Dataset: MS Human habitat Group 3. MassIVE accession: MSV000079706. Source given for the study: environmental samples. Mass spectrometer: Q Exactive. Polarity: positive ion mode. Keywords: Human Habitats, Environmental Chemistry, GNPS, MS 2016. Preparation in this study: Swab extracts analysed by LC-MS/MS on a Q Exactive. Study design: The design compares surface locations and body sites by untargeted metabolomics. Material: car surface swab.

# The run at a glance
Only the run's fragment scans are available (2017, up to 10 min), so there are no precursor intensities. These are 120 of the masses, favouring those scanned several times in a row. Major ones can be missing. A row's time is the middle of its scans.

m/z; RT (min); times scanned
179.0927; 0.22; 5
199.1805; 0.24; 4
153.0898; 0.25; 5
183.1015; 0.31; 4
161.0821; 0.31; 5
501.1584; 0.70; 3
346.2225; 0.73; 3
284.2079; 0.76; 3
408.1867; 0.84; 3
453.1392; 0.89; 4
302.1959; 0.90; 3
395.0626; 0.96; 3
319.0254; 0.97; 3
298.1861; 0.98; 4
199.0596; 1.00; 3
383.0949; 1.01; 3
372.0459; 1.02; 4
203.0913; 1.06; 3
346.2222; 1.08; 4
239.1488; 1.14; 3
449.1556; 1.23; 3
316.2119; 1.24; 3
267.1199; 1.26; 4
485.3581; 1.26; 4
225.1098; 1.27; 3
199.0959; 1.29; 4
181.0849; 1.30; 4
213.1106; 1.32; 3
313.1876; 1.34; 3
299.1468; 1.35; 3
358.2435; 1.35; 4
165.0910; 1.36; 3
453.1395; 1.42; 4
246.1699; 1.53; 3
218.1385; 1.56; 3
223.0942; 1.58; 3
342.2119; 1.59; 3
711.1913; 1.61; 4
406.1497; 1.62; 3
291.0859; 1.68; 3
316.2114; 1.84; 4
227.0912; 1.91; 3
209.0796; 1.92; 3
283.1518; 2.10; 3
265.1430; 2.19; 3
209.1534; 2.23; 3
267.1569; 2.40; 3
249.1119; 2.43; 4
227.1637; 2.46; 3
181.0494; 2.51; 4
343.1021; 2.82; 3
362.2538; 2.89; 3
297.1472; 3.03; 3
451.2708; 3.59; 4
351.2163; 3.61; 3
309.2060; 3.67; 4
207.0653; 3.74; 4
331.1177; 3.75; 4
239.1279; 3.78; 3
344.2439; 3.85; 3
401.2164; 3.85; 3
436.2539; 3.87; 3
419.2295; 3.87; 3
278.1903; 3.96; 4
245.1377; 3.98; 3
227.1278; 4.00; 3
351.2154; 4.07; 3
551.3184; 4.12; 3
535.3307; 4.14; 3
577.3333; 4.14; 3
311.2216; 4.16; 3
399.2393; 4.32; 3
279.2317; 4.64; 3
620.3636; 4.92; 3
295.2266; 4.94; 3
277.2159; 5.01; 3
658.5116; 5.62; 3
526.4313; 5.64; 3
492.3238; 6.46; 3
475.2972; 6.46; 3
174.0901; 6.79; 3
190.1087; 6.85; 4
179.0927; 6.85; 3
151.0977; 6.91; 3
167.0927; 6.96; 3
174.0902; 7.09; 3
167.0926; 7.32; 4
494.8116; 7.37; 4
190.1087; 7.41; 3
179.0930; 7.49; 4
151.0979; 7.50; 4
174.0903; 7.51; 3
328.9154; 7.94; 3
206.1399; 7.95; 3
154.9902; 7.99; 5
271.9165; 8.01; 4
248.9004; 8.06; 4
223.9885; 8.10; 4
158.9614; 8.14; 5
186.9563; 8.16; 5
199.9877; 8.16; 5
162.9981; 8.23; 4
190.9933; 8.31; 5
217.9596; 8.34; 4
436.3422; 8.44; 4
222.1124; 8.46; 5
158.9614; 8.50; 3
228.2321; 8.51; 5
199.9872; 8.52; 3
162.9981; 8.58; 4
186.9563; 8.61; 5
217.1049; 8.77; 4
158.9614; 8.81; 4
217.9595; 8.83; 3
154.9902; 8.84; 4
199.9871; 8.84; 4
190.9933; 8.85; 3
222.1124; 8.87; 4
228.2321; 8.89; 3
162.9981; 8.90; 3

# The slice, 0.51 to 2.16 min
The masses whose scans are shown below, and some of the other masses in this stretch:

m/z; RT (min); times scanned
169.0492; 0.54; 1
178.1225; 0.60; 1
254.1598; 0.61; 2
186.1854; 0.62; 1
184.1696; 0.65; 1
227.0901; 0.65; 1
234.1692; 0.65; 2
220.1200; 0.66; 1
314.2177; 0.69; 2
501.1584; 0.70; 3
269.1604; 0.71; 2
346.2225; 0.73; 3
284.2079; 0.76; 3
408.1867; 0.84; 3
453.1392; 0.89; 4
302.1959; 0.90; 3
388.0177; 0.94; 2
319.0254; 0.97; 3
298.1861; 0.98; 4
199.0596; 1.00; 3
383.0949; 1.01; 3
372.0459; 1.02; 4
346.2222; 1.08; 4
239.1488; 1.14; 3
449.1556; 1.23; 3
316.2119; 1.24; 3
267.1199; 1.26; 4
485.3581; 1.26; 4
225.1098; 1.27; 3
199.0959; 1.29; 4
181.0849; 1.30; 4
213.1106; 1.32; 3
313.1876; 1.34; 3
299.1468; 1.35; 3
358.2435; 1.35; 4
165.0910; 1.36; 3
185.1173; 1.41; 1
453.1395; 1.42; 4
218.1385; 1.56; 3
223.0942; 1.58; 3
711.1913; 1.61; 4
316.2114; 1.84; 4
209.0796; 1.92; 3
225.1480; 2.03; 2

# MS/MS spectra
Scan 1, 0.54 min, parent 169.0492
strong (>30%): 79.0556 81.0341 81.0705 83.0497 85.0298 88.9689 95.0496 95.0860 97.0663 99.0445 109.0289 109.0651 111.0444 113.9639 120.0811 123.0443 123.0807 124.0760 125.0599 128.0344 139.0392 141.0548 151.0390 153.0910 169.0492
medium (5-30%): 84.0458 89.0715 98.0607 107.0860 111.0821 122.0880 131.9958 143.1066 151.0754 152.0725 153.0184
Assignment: Possibly a dimer of the ion at 85.0298. Precursor loses CO to 141.0548, CO2 to 125.0599, C2H2O3 to 95.0496, C3H2O3 to 83.0497. Fragments with one fitting formula: 125.0599 C7H9O2+, 111.0444 C6H7O2+, 109.0651 C7H9O+, 95.0496 C6H7O+, 83.0497 C5H7O+. Formula: undetermined. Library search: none.

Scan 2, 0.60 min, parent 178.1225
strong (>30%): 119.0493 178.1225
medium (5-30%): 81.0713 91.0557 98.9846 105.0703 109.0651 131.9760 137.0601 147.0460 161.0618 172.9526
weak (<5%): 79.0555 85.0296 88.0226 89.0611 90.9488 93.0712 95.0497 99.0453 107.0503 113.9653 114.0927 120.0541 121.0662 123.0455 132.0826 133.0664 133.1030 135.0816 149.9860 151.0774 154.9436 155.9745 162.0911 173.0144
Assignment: Precursor loses C3H9N to 119.0493. Fragments: 162.0911 C10H12NO+, 119.0493 C8H7O+, 109.0651 C7H9O+, 105.0703 C8H9+. Composition C11H16NO+; not identified further.

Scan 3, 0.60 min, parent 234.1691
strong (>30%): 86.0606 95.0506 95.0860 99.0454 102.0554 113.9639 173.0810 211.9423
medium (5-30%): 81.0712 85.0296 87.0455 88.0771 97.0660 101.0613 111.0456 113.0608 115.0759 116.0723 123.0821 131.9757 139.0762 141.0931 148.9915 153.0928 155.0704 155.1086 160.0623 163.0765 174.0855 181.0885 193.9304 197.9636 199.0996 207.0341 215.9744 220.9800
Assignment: Ion formula probably C11H24NO4+. A better scan would help confirm this. Some main peaks are unassigned, so the spectrum may be mixed.

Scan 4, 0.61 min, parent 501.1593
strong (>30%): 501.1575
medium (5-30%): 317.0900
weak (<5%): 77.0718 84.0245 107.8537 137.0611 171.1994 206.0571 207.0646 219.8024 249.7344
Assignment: Ion formula probably C20H30NaO13+. A better scan would help confirm this.

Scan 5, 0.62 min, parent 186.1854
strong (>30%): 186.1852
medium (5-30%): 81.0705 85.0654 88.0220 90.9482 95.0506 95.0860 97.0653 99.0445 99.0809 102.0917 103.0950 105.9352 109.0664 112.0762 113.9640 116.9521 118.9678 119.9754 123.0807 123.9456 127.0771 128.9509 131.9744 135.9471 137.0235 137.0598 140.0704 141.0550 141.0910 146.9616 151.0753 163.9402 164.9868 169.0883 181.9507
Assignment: Composition C11H24NO+; not identified further. A better scan would help confirm this. Some main peaks are unassigned, so the spectrum may be mixed.

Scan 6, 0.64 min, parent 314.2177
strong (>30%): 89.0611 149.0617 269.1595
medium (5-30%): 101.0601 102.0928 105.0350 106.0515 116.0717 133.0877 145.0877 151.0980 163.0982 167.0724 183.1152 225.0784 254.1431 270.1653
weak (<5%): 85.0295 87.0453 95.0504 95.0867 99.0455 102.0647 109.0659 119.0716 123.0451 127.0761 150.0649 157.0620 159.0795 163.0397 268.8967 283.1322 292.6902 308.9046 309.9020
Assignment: Precursor loses C2H7N to 269.1595. Ion formula probably C13H32NO7+. The call may need more than this one scan.

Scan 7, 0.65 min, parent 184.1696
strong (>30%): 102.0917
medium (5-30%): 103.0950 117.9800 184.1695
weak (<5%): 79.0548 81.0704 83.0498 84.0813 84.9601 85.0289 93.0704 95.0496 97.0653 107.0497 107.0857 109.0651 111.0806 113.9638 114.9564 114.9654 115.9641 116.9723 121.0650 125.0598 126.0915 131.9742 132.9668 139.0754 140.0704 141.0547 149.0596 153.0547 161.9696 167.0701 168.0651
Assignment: C11H22NO+; most likely C11H21NO as [M+H]+. No structure assigned. Estimated probability 0.75.

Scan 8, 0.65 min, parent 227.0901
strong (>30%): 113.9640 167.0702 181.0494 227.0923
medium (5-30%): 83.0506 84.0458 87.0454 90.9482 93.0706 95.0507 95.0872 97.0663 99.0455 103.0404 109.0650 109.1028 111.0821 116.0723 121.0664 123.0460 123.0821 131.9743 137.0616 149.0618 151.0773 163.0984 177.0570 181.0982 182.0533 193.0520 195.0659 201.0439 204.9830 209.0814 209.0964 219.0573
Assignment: Precursor loses C2H6O to 181.0494, C2H4O2 to 167.0702. Ion formula probably C11H15O5+. A better scan would help confirm this. Estimated probability 0.75.

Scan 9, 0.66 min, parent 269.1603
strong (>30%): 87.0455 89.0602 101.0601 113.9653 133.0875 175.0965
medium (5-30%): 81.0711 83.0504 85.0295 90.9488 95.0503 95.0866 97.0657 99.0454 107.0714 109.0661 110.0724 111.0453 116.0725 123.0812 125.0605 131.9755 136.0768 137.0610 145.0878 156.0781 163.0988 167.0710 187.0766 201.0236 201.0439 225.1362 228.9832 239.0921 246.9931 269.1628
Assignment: Fragments with one fitting formula: 136.0768 C8H10NO+, 89.0602 C4H9O2+. Commonly read as 136.0768 (tyrosine immonium), 89.0602 (polyethylene glycol unit), though other structures fit. Candidate ion formulas, none certain: C11H25O7+ 0.11. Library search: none.

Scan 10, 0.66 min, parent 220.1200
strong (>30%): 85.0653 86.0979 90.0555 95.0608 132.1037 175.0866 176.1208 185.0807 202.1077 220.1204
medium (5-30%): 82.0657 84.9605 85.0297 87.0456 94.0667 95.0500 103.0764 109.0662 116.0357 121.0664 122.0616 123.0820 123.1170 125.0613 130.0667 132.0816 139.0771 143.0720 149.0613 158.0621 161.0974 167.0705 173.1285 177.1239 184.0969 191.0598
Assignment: Fragments with one fitting formula: 103.0764 C5H11O2+, 95.0608 C5H7N2+, 90.0555 C3H8NO2+, 85.0653 C5H9O+, 82.0657 C5H8N+. Formula: undetermined. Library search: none.

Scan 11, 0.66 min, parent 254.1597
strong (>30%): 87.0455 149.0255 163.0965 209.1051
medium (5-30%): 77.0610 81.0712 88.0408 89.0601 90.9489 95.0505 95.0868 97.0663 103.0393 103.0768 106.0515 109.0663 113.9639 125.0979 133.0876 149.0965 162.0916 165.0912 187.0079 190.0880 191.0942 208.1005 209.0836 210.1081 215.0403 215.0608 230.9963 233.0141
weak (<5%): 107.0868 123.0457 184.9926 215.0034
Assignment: Precursor loses C3H9NO2 to 163.0965. Composition C10H24NO6+; not identified further. A better scan would help confirm this. Some main peaks are unassigned, so the spectrum may be mixed.

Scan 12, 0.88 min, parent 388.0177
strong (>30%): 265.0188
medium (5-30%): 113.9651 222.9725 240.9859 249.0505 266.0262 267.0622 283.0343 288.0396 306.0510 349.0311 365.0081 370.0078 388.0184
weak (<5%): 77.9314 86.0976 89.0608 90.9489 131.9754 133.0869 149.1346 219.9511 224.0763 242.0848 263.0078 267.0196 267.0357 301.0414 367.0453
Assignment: Precursor loses H2O to 370.0078. Candidate ion formulas, none certain: C14H15ClN3O4S2+ 0.23. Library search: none.

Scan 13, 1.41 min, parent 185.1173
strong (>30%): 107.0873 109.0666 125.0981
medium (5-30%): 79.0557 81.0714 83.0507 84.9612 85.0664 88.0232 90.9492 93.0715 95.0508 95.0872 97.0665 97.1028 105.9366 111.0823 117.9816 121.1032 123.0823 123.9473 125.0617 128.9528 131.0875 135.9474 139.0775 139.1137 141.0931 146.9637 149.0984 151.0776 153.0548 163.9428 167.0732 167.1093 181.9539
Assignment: Composition C10H17O3+; not identified further. A better scan would help confirm this. Some main peaks are unassigned, so the spectrum may be mixed.

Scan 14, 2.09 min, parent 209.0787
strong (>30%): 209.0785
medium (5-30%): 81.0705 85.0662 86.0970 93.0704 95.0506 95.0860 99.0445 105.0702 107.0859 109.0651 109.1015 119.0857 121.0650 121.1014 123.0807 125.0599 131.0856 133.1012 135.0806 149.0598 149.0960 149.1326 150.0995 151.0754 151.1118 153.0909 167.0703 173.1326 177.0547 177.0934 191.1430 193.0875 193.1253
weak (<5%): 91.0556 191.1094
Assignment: Fragments with one fitting formula: 123.0807 C8H11O+, 109.0651 C7H9O+, 107.0859 C8H11+, 99.0445 C5H7O2+, 93.0704 C7H9+. Formula: undetermined. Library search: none.

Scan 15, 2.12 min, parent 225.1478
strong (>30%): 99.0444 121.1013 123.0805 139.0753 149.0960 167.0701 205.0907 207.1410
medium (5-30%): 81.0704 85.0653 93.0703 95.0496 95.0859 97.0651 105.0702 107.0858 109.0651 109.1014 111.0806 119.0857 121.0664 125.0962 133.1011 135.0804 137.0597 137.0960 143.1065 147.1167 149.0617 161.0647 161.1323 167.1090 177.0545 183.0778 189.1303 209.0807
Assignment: Precursor loses CH2O2 + H2O to 161.1323. Peaks explained: 167.0701 C9H11O3+, 149.0960 C10H13O+, 139.0753 C8H11O2+, 123.0805 C8H11O+. C13H21O3+; most likely C13H20O3 as [M+H]+. No structure assigned. Estimated probability 0.74.

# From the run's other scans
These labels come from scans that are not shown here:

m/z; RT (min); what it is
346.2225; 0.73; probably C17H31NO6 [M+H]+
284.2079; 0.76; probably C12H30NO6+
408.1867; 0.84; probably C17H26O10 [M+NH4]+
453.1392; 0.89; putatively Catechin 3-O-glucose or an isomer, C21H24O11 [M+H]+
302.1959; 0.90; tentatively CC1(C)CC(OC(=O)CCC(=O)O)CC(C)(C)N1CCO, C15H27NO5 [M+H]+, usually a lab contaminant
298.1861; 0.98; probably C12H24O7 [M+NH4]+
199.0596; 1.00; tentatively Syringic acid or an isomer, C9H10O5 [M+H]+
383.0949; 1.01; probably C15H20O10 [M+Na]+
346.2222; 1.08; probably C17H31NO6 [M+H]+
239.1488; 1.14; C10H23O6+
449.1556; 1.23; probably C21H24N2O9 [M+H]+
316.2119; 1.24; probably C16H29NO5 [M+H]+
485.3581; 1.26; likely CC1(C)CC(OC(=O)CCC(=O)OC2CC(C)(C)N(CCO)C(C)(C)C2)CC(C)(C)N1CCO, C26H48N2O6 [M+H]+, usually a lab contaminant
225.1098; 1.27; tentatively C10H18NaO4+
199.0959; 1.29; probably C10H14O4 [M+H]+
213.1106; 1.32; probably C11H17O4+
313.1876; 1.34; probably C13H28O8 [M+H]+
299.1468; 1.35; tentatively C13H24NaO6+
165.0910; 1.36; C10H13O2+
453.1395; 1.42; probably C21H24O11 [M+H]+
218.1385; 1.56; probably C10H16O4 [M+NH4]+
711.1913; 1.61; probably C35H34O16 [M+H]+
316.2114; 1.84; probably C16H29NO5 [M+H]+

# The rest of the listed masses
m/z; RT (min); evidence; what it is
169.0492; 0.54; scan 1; unlabelled
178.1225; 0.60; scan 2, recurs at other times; probably C11H16NO+ (perhaps background, or a peak's tail)
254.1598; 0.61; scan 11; probably C10H24NO6+ (the spectrum may be mixed)
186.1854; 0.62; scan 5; probably C11H24NO+ (the spectrum may be mixed)
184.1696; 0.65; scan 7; probably C11H21NO [M+H]+
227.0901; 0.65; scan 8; tentatively C11H15O5+
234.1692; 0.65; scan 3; tentatively C11H24NO4+ (the spectrum may be mixed)
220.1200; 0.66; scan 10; unlabelled
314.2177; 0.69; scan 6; tentatively C13H32NO7+
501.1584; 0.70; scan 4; tentatively C20H30NaO13+
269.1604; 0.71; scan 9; unlabelled
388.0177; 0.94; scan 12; unlabelled
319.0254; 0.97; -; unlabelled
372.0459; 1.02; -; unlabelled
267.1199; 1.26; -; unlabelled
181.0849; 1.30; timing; probably [M+H-H2O]+ of the molecule that gives 199.0959 (C10H14O4)
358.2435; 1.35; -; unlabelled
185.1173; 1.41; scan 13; probably C10H17O3+ (the spectrum may be mixed)
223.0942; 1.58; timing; probably [M+Na]+ of the molecule that gives 218.1385 (C10H16O4)
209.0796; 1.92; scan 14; unlabelled
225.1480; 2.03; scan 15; probably C13H20O3 [M+H]+

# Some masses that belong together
- At 1.29 min, 2 masses probably come from one molecule, C10H14O4: 199.0959 [M+H]+ and 181.0849 [M+H-H2O]+.
- At 1.56 min, 2 masses probably come from one molecule, C10H16O4: 218.1385 [M+NH4]+ and 223.0942 [M+Na]+.